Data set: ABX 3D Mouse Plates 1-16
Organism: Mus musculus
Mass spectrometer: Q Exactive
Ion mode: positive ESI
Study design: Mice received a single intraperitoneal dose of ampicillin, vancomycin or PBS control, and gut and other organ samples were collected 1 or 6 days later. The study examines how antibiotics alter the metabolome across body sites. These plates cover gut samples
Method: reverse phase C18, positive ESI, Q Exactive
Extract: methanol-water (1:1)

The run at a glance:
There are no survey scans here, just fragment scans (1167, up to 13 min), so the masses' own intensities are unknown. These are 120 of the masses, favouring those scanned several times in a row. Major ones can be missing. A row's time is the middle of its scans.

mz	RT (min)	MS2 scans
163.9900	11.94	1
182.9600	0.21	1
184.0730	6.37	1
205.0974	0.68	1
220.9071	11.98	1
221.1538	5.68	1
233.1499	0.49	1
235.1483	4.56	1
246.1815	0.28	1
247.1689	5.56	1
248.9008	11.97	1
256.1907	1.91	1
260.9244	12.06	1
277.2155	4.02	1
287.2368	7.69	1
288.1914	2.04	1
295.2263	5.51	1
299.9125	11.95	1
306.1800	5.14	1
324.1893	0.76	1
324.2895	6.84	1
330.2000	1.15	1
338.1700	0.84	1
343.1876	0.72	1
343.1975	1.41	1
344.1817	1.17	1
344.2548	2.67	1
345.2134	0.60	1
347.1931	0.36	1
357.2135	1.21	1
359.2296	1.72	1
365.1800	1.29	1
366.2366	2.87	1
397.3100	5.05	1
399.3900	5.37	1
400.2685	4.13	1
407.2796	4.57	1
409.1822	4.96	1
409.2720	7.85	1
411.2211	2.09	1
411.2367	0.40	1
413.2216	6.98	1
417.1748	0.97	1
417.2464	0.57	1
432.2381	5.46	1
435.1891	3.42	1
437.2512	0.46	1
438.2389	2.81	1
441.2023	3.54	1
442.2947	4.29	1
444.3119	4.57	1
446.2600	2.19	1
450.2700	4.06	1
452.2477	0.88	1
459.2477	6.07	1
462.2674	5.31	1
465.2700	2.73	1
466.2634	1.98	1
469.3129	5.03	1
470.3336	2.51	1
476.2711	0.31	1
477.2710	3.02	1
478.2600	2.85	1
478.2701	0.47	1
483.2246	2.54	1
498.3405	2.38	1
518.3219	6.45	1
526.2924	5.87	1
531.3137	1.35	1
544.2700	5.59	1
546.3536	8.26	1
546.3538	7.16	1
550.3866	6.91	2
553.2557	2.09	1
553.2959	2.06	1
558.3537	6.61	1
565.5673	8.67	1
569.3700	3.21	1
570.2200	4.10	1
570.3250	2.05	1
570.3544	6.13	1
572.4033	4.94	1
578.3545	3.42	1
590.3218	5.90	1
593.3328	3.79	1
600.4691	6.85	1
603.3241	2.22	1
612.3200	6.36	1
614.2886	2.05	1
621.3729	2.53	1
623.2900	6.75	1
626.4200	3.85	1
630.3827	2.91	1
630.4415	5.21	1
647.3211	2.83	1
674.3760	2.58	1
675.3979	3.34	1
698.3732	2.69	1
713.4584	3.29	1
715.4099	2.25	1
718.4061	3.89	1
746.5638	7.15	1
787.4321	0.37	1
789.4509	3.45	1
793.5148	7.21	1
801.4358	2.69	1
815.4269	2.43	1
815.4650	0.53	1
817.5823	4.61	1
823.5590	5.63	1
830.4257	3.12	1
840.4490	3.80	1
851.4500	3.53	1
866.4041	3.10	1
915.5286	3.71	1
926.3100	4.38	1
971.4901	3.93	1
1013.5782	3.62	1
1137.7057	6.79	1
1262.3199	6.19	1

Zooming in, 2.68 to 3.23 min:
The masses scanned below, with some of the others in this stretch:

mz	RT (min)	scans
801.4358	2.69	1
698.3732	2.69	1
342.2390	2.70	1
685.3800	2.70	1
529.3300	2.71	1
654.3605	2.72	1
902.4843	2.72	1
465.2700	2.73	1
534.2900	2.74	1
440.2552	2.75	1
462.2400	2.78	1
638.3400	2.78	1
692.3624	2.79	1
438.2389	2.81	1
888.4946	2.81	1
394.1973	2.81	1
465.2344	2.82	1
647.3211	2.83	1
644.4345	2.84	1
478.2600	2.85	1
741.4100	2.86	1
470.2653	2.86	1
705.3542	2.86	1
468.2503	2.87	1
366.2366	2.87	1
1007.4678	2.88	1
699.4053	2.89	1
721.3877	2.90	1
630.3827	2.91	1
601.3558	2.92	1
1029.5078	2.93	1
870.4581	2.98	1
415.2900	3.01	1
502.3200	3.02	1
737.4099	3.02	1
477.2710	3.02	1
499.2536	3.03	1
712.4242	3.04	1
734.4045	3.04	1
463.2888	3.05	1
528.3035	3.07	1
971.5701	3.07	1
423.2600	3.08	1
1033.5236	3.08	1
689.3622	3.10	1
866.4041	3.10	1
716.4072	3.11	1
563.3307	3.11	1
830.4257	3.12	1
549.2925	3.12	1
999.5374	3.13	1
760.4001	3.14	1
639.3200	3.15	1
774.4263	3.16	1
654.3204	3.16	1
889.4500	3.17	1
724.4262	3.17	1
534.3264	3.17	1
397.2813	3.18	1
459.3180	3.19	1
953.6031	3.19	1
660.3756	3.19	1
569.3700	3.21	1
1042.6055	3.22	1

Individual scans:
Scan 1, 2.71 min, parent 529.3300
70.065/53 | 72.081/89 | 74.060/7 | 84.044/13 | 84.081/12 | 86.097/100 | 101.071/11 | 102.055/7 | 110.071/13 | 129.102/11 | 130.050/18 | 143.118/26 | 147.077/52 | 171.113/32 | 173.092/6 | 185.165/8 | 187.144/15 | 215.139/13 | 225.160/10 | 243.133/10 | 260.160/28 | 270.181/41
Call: Fragments with one fitting formula: 173.092 C7H13N2O3+, 147.077 C5H11N2O3+, 143.118 C7H15N2O+, 130.050 C5H8NO3+, 110.071 C5H8N3+, 102.055 C4H8NO2+, 101.071 C4H9N2O+, 86.097 C5H12N+, 84.081 C5H10N+, 84.044 C4H6NO+, 74.060 C3H8NO+, 72.081 C4H10N+, 70.065 C4H8N+.

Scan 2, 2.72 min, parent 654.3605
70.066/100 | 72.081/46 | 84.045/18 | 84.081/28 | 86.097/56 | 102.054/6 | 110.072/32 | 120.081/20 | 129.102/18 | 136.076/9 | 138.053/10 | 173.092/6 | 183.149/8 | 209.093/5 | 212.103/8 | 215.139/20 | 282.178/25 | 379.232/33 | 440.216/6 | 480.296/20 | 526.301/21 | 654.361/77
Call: C31H49N7NaO7+; most likely C31H49N7O7 as [M+Na]+. No structure assigned. This ion alone may not settle the call.
Fragment ions:
- 654.361 = C31H49N7NaO7+ (precursor)
- 215.139 = C10H19N2O3+
- 212.103 = C9H14N3O3+
- 209.093 = C10H13N2O3+
- 183.149 = C10H19N2O+
- 173.092 = C7H13N2O3+
- 136.076 = C8H10NO+
- 129.102 = C6H13N2O+
- 120.081 = C8H10N+
- 110.072 = C5H8N3+
- 102.054 = C4H8NO2+
- 86.097 = C5H12N+
- 84.081 = C5H10N+
- 84.045 = C4H6NO+
- 72.081 = C4H10N+
- 70.066 = C4H8N+

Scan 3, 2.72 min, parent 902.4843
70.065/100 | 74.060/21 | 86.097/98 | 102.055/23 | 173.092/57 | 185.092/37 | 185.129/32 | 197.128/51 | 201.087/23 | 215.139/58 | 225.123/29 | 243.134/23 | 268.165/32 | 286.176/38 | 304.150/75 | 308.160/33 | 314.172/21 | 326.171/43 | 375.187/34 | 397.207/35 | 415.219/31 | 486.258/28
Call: Ion formula probably C39H68N9O15+.
Fragment ions:
- 308.160 = C15H22N3O4+
- 304.150 = C12H22N3O6+
- 286.176 = C13H24N3O4+
- 268.165 = C13H22N3O3+
- 225.123 = C11H17N2O3+
- 215.139 = C10H19N2O3+
- 201.087 = C8H13N2O4+
- 197.128 = C10H17N2O2+
- 185.129 = C9H17N2O2+
- 185.092 = C8H13N2O3+
- 173.092 = C7H13N2O3+
- 102.055 = C4H8NO2+
- 86.097 = C5H12N+
- 74.060 = C3H8NO+
- 70.065 = C4H8N+

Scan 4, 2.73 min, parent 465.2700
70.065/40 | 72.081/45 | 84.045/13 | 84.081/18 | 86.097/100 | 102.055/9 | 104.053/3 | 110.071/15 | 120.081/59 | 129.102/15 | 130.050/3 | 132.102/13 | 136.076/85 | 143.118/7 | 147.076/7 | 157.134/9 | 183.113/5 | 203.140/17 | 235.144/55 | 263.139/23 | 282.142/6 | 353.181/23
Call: Ion formula probably C23H37N4O6+.
Fragment ions:
- 353.181 = C16H25N4O5+
- 263.139 = C14H19N2O3+
- 235.144 = C13H19N2O2+
- 203.140 = C9H19N2O3+
- 183.113 = C9H15N2O2+
- 157.134 = C8H17N2O+
- 147.076 = C5H11N2O3+
- 143.118 = C7H15N2O+
- 136.076 = C8H10NO+
- 132.102 = C6H14NO2+
- 129.102 = C6H13N2O+
- 120.081 = C8H10N+
- 110.071 = C5H8N3+
- 102.055 = C4H8NO2+
- 86.097 = C5H12N+
- 84.081 = C5H10N+
- 84.045 = C4H6NO+
- 72.081 = C4H10N+
- 70.065 = C4H8N+

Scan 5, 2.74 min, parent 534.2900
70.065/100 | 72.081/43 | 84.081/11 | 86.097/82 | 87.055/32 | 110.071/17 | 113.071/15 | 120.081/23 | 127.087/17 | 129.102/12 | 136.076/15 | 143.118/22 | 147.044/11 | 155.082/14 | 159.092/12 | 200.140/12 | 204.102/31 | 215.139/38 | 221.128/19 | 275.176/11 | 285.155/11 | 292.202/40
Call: Ion formula probably C24H41N5NaO7+. This ion alone may not settle the call.
Fragment ions:
- 292.202 = C16H26N3O2+
- 285.155 = C10H22N4NaO4+
- 221.128 = C12H17N2O2+
- 215.139 = C10H19N2O3+
- 204.102 = C12H14NO2+
- 200.140 = C9H18N3O2+
- 159.092 = C10H11N2+
- 155.082 = C7H11N2O2+
- 147.044 = C9H7O2+
- 143.118 = C7H15N2O+
- 136.076 = C8H10NO+
- 129.102 = C6H13N2O+
- 127.087 = C6H11N2O+
- 120.081 = C8H10N+
- 113.071 = C5H9N2O+
- 110.071 = C5H8N3+
- 87.055 = C3H7N2O+
- 86.097 = C5H12N+
- 84.081 = C5H10N+
- 72.081 = C4H10N+
- 70.065 = C4H8N+

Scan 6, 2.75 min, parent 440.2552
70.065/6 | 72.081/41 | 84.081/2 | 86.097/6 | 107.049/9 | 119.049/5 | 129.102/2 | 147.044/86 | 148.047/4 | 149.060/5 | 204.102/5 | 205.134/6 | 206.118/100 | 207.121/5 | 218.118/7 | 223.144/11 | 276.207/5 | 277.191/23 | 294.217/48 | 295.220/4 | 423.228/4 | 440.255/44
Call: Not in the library, but it fragments like Dicoumaroyl Spermidine (O=C(C=Cc1ccc(O)cc1)NCCCCNCCCNC(=O)C=Cc1ccc(O)cc1) offset by +2.0157 = +H2. 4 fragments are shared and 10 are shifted. That gives C25H33N3O4 ([M+H]+). The formula is firmer than the structure.
Fragment ions:
- 440.255 = C25H34N3O4+ (precursor)
- 423.228 = C25H31N2O4+
- 294.217 = C16H28N3O2+
- 277.191 = C16H25N2O2+
- 276.207 = C16H26N3O+
- 223.144 = C12H19N2O2+
- 206.118 = C12H16NO2+
- 205.134 = C12H17N2O+
- 204.102 = C12H14NO2+
- 149.060 = C9H9O2+
- 147.044 = C9H7O2+
- 119.049 = C8H7O+
- 72.081 = C4H10N+

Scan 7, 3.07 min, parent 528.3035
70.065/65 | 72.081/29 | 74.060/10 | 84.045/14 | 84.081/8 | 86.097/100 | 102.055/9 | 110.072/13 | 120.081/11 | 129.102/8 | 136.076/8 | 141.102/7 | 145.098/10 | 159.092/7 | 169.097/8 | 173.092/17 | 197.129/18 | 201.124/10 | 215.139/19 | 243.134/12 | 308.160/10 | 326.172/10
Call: C24H42N5O8+; most likely C24H41N5O8 as [M+H]+. No structure assigned. A better scan would help confirm this.
Fragment ions:
- 326.172 = C15H24N3O5+
- 308.160 = C15H22N3O4+
- 243.134 = C11H19N2O4+
- 215.139 = C10H19N2O3+
- 201.124 = C9H17N2O3+
- 197.129 = C10H17N2O2+
- 173.092 = C7H13N2O3+
- 169.097 = C8H13N2O2+
- 159.092 = C10H11N2+
- 145.098 = C6H13N2O2+
- 141.102 = C7H13N2O+
- 136.076 = C8H10NO+
- 129.102 = C6H13N2O+
- 120.081 = C8H10N+
- 110.072 = C5H8N3+
- 102.055 = C4H8NO2+
- 86.097 = C5H12N+
- 84.081 = C5H10N+
- 84.045 = C4H6NO+
- 74.060 = C3H8NO+
- 72.081 = C4H10N+
- 70.065 = C4H8N+

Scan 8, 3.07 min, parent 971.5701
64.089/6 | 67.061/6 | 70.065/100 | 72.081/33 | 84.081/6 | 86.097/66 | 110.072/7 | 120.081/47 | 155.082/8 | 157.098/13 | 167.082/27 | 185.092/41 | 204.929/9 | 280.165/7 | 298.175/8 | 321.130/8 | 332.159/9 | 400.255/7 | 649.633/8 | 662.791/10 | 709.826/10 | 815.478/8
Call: Ion formula probably C46H75N12O11+.
Fragment ions:
- 298.175 = C10H20N9O2+
- 280.165 = C14H22N3O3+
- 185.092 = C8H13N2O3+
- 167.082 = C8H11N2O2+
- 157.098 = C7H13N2O2+
- 155.082 = C7H11N2O2+
- 120.081 = C8H10N+
- 110.072 = C5H8N3+
- 86.097 = C5H12N+
- 84.081 = C5H10N+
- 72.081 = C4H10N+
- 70.065 = C4H8N+

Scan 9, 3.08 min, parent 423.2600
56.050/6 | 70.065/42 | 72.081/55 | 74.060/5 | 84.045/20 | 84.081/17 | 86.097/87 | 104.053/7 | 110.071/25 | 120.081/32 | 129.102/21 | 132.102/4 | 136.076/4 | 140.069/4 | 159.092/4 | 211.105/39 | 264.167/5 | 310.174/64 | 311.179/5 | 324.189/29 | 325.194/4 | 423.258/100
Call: Ion formula probably C19H36N4NaO5+.
Fragment ions:
- 423.258 = C19H36N4NaO5+ (precursor)
- 324.189 = C14H27N3NaO4+
- 310.174 = C13H25N3NaO4+
- 264.167 = C12H23N3NaO2+
- 211.105 = C8H16N2NaO3+
- 159.092 = C10H11N2+
- 140.069 = C5H11NNaO2+
- 136.076 = C8H10NO+
- 132.102 = C6H14NO2+
- 129.102 = C6H13N2O+
- 120.081 = C8H10N+
- 110.071 = C5H8N3+
- 86.097 = C5H12N+
- 84.081 = C5H10N+
- 84.045 = C4H6NO+
- 74.060 = C3H8NO+
- 72.081 = C4H10N+
- 70.065 = C4H8N+
- 56.050 = C3H6N+

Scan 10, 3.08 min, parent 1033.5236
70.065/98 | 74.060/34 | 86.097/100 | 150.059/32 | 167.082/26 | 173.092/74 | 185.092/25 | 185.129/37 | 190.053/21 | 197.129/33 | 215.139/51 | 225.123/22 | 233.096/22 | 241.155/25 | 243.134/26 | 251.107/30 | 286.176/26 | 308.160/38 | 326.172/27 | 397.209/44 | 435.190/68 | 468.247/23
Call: Fragments with one fitting formula: 173.092 C7H13N2O3+, 86.097 C5H12N+, 74.060 C3H8NO+, 70.065 C4H8N+.

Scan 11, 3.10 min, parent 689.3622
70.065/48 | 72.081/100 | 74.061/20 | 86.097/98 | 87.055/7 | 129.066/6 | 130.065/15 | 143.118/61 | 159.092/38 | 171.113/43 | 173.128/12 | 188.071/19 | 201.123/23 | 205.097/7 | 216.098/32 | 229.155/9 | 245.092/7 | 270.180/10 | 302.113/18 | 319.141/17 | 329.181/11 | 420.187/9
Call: Ion formula probably C32H49N8O9+.
Fragment ions:
- 420.187 = C19H26N5O6+
- 302.113 = C15H16N3O4+
- 245.092 = C13H13N2O3+
- 229.155 = C11H21N2O3+
- 216.098 = C8H14N3O4+
- 205.097 = C11H13N2O2+
- 201.123 = C9H17N2O3+
- 188.071 = C11H10NO2+
- 173.128 = C8H17N2O2+
- 171.113 = C8H15N2O2+
- 159.092 = C10H11N2+
- 143.118 = C7H15N2O+
- 130.065 = C9H8N+
- 129.066 = C5H9N2O2+
- 87.055 = C3H7N2O+
- 86.097 = C5H12N+
- 74.061 = C3H8NO+
- 72.081 = C4H10N+
- 70.065 = C4H8N+

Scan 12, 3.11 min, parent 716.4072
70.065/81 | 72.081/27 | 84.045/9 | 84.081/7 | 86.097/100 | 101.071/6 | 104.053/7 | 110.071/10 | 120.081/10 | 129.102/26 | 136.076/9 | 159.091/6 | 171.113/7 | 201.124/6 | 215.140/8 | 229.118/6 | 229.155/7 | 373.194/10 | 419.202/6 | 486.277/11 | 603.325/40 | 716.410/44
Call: C32H55N9NaO8+; most likely C32H55N9O8 as [M+Na]+. No structure assigned. This ion alone may not settle the call.
Fragment ions:
- 716.410 = C32H55N9NaO8+ (precursor)
- 229.155 = C11H21N2O3+
- 171.113 = C8H15N2O2+
- 136.076 = C8H10NO+
- 129.102 = C6H13N2O+
- 120.081 = C8H10N+
- 110.071 = C5H8N3+
- 101.071 = C4H9N2O+
- 86.097 = C5H12N+
- 84.081 = C5H10N+
- 84.045 = C4H6NO+
- 72.081 = C4H10N+
- 70.065 = C4H8N+

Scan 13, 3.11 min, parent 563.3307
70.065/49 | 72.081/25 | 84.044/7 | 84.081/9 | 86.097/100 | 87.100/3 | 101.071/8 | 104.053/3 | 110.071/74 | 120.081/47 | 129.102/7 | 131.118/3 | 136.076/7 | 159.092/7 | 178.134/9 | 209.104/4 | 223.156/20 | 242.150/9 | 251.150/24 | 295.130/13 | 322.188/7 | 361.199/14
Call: Ion formula probably C26H43N8O6+. This ion alone may not settle the call.
Fragment ions:
- 361.199 = C17H25N6O3+
- 322.188 = C15H24N5O3+
- 242.150 = C11H20N3O3+
- 223.156 = C11H19N4O+
- 178.134 = C10H16N3+
- 159.092 = C10H11N2+
- 136.076 = C8H10NO+
- 129.102 = C6H13N2O+
- 120.081 = C8H10N+
- 110.071 = C5H8N3+
- 101.071 = C4H9N2O+
- 86.097 = C5H12N+
- 84.081 = C5H10N+
- 84.044 = C4H6NO+
- 72.081 = C4H10N+
- 70.065 = C4H8N+

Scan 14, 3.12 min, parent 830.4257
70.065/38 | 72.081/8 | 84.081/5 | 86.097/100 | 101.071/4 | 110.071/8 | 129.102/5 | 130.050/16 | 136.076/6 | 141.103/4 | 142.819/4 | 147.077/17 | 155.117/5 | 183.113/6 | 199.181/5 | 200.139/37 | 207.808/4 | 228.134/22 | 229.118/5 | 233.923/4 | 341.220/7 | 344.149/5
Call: Ion formula probably C35H60N9O14+.
Fragment ions:
- 228.134 = C10H18N3O3+
- 200.139 = C9H18N3O2+
- 199.181 = C11H23N2O+
- 183.113 = C9H15N2O2+
- 155.117 = C8H15N2O+
- 147.077 = C5H11N2O3+
- 141.103 = C7H13N2O+
- 136.076 = C8H10NO+
- 130.050 = C5H8NO3+
- 129.102 = C6H13N2O+
- 110.071 = C5H8N3+
- 101.071 = C4H9N2O+
- 86.097 = C5H12N+
- 84.081 = C5H10N+
- 72.081 = C4H10N+
- 70.065 = C4H8N+

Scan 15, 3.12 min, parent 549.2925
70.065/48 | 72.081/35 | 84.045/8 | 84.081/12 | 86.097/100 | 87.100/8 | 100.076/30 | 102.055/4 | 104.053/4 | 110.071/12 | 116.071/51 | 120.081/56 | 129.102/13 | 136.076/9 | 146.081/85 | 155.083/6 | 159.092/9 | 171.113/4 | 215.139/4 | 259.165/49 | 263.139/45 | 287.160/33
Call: C27H41N4O8+; most likely C27H40N4O8 as [M+H]+. No structure assigned.
Fragment ions:
- 287.160 = C13H23N2O5+
- 263.139 = C14H19N2O3+
- 259.165 = C12H23N2O4+
- 159.092 = C10H11N2+
- 146.081 = C6H12NO3+
- 136.076 = C8H10NO+
- 129.102 = C6H13N2O+
- 120.081 = C8H10N+
- 116.071 = C5H10NO2+
- 110.071 = C5H8N3+
- 102.055 = C4H8NO2+
- 100.076 = C5H10NO+
- 86.097 = C5H12N+
- 84.081 = C5H10N+
- 84.045 = C4H6NO+
- 72.081 = C4H10N+
- 70.065 = C4H8N+

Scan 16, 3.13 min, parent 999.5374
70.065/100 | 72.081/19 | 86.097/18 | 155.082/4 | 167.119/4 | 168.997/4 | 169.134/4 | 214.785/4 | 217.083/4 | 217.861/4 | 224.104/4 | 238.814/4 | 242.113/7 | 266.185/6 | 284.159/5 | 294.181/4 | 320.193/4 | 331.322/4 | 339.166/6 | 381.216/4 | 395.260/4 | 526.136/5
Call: Fragments with one fitting formula: 86.097 C5H12N+, 72.081 C4H10N+, 70.065 C4H8N+.

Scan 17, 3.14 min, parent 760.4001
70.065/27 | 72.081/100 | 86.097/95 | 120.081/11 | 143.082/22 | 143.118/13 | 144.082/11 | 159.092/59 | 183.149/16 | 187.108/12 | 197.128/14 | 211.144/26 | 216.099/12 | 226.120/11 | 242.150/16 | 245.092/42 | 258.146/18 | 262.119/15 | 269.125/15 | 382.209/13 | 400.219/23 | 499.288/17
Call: C35H54N9O10+; most likely C35H53N9O10 as [M+H]+. No structure assigned. Likely class: Polypeptides.
Fragment ions:
- 262.119 = C13H16N3O3+
- 245.092 = C13H13N2O3+
- 242.150 = C11H20N3O3+
- 211.144 = C11H19N2O2+
- 197.128 = C10H17N2O2+
- 187.108 = C8H15N2O3+
- 183.149 = C10H19N2O+
- 159.092 = C10H11N2+
- 144.082 = C10H10N+
- 143.118 = C7H15N2O+
- 143.082 = C6H11N2O2+
- 120.081 = C8H10N+
- 86.097 = C5H12N+
- 72.081 = C4H10N+
- 70.065 = C4H8N+

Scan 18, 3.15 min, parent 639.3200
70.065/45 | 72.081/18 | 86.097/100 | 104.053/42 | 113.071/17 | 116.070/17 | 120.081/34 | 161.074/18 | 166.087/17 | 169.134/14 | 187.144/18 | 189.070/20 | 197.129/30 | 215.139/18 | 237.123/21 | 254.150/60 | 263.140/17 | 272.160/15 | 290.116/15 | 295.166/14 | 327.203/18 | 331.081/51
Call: C29H47N6O8S+; most likely C29H46N6O8S as [M+H]+. No structure assigned.
Fragment ions:
- 290.116 = C11H20N3O4S+
- 272.160 = C12H22N3O4+
- 263.140 = C14H19N2O3+
- 254.150 = C12H20N3O3+
- 237.123 = C12H17N2O3+
- 215.139 = C10H19N2O3+
- 197.129 = C10H17N2O2+
- 187.144 = C9H19N2O2+
- 169.134 = C9H17N2O+
- 161.074 = C6H13N2OS+
- 120.081 = C8H10N+
- 116.070 = C5H10NO2+
- 113.071 = C5H9N2O+
- 104.053 = C4H10NS+
- 86.097 = C5H12N+
- 72.081 = C4H10N+
- 70.065 = C4H8N+

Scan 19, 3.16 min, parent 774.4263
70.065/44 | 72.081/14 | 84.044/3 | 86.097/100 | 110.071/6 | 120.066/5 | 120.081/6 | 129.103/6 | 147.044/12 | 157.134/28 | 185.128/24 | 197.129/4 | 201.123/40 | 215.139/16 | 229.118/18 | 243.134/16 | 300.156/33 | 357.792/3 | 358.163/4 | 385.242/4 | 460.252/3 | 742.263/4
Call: Fragments with one fitting formula: 157.134 C8H17N2O+, 129.103 C6H13N2O+, 120.081 C8H10N+, 110.071 C5H8N3+, 86.097 C5H12N+, 72.081 C4H10N+, 70.065 C4H8N+.

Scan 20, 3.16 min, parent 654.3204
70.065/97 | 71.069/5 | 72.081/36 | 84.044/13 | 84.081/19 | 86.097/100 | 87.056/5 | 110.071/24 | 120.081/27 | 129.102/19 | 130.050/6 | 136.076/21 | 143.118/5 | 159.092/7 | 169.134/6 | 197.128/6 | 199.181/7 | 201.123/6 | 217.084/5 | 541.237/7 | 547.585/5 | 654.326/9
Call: Ion formula probably C30H45N7NaO8+. This ion alone may not settle the call.
Fragment ions:
- 654.326 = C30H45N7NaO8+ (precursor)
- 541.237 = C24H34N6NaO7+
- 201.123 = C9H17N2O3+
- 199.181 = C11H23N2O+
- 197.128 = C10H17N2O2+
- 169.134 = C9H17N2O+
- 159.092 = C10H11N2+
- 143.118 = C7H15N2O+
- 136.076 = C8H10NO+
- 130.050 = C5H8NO3+
- 129.102 = C6H13N2O+
- 120.081 = C8H10N+
- 110.071 = C5H8N3+
- 87.056 = C3H7N2O+
- 86.097 = C5H12N+
- 84.081 = C5H10N+
- 84.044 = C4H6NO+
- 72.081 = C4H10N+
- 70.065 = C4H8N+

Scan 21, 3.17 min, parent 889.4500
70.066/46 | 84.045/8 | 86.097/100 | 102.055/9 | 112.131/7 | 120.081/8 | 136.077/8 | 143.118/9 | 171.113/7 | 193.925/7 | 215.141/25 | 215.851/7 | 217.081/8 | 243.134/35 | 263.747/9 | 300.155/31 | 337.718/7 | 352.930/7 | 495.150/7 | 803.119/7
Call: Ion formula probably C38H65N8O16+.
Fragment ions:
- 243.134 = C11H19N2O4+
- 171.113 = C8H15N2O2+
- 143.118 = C7H15N2O+
- 136.077 = C8H10NO+
- 120.081 = C8H10N+
- 102.055 = C4H8NO2+
- 86.097 = C5H12N+
- 84.045 = C4H6NO+
- 70.066 = C4H8N+

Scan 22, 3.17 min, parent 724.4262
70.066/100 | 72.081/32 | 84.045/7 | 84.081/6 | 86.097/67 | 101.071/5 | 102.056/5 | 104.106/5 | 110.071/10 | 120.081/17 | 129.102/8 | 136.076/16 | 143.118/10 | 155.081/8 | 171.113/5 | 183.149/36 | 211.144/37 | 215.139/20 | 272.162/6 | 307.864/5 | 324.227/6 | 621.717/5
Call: Fragments with one fitting formula: 143.118 C7H15N2O+, 136.076 C8H10NO+, 129.102 C6H13N2O+, 120.081 C8H10N+, 110.071 C5H8N3+, 104.106 C5H14NO+, 102.056 C4H8NO2+, 86.097 C5H12N+, 84.081 C5H10N+, 84.045 C4H6NO+, 72.081 C4H10N+, 70.066 C4H8N+.

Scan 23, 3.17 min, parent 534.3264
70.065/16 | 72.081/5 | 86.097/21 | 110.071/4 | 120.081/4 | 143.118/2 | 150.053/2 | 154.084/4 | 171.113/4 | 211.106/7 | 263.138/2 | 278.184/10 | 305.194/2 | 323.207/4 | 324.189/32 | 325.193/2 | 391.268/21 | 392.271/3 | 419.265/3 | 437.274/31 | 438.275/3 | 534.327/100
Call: C25H45N5NaO6+; most likely C25H45N5O6 as [M+Na]+. No structure assigned. This ion alone may not settle the call.
Fragment ions:
- 534.327 = C25H45N5NaO6+ (precursor)
- 437.274 = C20H38N4NaO5+
- 391.268 = C19H36N4NaO3+
- 305.194 = C14H26N4NaO2+
- 211.106 = C8H16N2NaO3+
- 171.113 = C8H15N2O2+
- 154.084 = C6H13NNaO2+
- 150.053 = C6H9NNaO2+
- 143.118 = C7H15N2O+
- 120.081 = C8H10N+
- 110.071 = C5H8N3+
- 86.097 = C5H12N+
- 72.081 = C4H10N+
- 70.065 = C4H8N+

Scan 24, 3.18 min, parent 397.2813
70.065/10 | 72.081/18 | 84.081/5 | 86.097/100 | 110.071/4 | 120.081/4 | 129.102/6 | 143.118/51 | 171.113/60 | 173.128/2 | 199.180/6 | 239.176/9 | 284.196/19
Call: Ion formula probably C20H37N4O4+. This ion alone may not settle the call.
Fragment ions:
- 284.196 = C14H26N3O3+
- 239.176 = C13H23N2O2+
- 199.180 = C11H23N2O+
- 171.113 = C8H15N2O2+
- 143.118 = C7H15N2O+
- 129.102 = C6H13N2O+
- 120.081 = C8H10N+
- 110.071 = C5H8N3+
- 86.097 = C5H12N+
- 84.081 = C5H10N+
- 72.081 = C4H10N+
- 70.065 = C4H8N+

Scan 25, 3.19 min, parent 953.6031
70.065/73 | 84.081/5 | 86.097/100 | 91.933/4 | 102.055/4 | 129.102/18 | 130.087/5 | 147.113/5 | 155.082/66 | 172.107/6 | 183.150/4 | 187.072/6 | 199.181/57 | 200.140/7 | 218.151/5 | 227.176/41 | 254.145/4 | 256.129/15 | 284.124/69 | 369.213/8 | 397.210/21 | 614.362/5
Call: C45H81N10O12+; most likely C45H80N10O12 as [M+H]+. No structure assigned.
Fragment ions:
- 256.129 = C11H18N3O4+
- 254.145 = C7H20N5O5+
- 227.176 = C12H23N2O2+
- 218.151 = C9H20N3O3+
- 200.140 = C9H18N3O2+
- 199.181 = C11H23N2O+
- 187.072 = C7H11N2O4+
- 183.150 = C10H19N2O+
- 155.082 = C7H11N2O2+
- 147.113 = C6H15N2O2+
- 130.087 = C6H12NO2+
- 129.102 = C6H13N2O+
- 102.055 = C4H8NO2+
- 86.097 = C5H12N+
- 84.081 = C5H10N+
- 70.065 = C4H8N+

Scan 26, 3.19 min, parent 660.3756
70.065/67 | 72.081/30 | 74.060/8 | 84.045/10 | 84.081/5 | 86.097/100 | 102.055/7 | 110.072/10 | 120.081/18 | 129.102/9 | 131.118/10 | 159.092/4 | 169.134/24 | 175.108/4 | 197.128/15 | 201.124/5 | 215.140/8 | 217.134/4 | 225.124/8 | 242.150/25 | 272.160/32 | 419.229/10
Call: C32H50N7O8+; most likely C32H49N7O8 as [M+H]+. No structure assigned. A better scan would help confirm this.
Possible structures for C32H49N7O8 [M+H]+ (probability):
- 11% CC(C)CC(N)C(=O)NC(CCC(N)=O)C(=O)NC(Cc1ccccc1)C(=O)N1CCCC1C(=O)NC(C(=O)NCC(=O)O)C(C)C (in silico)
- 89% not listed
Fragment ions:
- 419.229 = C21H31N4O5+
- 272.160 = C12H22N3O4+
- 242.150 = C11H20N3O3+
- 225.124 = C11H17N2O3+
- 217.134 = C13H17N2O+
- 215.140 = C10H19N2O3+
- 201.124 = C9H17N2O3+
- 197.128 = C10H17N2O2+
- 169.134 = C9H17N2O+
- 159.092 = C10H11N2+
- 131.118 = C6H15N2O+
- 129.102 = C6H13N2O+
- 120.081 = C8H10N+
- 110.072 = C5H8N3+
- 102.055 = C4H8NO2+
- 86.097 = C5H12N+
- 84.081 = C5H10N+
- 84.045 = C4H6NO+
- 74.060 = C3H8NO+
- 72.081 = C4H10N+
- 70.065 = C4H8N+

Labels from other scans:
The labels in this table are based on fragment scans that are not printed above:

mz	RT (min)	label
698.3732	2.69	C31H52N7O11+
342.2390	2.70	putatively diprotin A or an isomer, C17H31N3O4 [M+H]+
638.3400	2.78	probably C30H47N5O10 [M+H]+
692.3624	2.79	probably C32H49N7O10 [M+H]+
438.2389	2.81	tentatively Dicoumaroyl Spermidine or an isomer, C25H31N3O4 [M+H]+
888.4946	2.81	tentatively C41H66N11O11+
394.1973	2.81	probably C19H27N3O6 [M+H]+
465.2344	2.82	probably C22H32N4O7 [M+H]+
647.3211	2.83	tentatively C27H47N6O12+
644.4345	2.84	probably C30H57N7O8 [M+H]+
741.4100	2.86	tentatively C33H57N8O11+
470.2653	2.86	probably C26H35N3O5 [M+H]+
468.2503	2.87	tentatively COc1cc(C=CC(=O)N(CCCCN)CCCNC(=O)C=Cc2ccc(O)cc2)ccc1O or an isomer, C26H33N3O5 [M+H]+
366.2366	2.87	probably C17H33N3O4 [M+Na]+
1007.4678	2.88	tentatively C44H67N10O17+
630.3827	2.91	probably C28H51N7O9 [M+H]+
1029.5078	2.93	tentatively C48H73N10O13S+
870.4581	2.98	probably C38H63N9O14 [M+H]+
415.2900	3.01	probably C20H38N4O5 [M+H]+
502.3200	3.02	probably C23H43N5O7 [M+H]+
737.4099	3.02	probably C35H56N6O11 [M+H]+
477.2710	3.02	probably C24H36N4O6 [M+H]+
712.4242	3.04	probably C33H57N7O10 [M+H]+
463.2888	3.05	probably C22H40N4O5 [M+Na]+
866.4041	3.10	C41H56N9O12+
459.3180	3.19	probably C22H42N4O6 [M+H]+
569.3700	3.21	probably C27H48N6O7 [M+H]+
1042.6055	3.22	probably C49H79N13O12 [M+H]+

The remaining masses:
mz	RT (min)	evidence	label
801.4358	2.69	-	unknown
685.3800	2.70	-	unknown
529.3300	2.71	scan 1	unknown
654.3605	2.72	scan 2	probably C31H49N7O7 [M+Na]+
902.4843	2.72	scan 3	tentatively C39H68N9O15+
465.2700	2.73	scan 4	tentatively C23H37N4O6+
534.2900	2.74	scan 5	tentatively C24H41N5NaO7+
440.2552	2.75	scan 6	probably C25H33N3O4 [M+H]+
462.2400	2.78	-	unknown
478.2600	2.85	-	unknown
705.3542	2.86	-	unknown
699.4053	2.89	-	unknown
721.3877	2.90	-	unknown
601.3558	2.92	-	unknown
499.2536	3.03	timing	probably [M+Na]+ of the molecule that gives 477.2710 (C24H36N4O6)
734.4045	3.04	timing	probably [M+Na]+ of the molecule that gives 712.4242 (C33H57N7O10)
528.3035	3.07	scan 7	probably C24H41N5O8 [M+H]+
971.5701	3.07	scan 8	tentatively C46H75N12O11+
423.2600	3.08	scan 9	tentatively C19H36N4NaO5+
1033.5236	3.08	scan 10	unknown
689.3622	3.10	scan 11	tentatively C32H49N8O9+
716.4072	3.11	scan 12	probably C32H55N9O8 [M+Na]+
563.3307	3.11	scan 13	tentatively C26H43N8O6+
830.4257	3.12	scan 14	tentatively C35H60N9O14+
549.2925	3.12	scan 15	probably C27H40N4O8 [M+H]+
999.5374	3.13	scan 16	unknown
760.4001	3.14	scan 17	probably C35H53N9O10 [M+H]+
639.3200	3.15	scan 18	probably C29H46N6O8S [M+H]+
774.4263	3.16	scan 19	unknown
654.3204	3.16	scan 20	tentatively C30H45N7NaO8+
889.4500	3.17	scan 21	tentatively C38H65N8O16+
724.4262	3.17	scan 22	unknown
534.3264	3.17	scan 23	probably C25H45N5O6 [M+Na]+
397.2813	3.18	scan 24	tentatively C20H37N4O4+
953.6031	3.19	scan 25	probably C45H80N10O12 [M+H]+
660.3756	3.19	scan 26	probably C32H49N7O8 [M+H]+

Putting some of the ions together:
- At 3.02 min, 2 masses probably come from one molecule, C24H36N4O6: 477.2710 [M+H]+ and 499.2536 [M+Na]+.
- At 3.04 min, 2 masses probably come from one molecule, C33H57N7O10: 712.4242 [M+H]+ and 734.4045 [M+Na]+.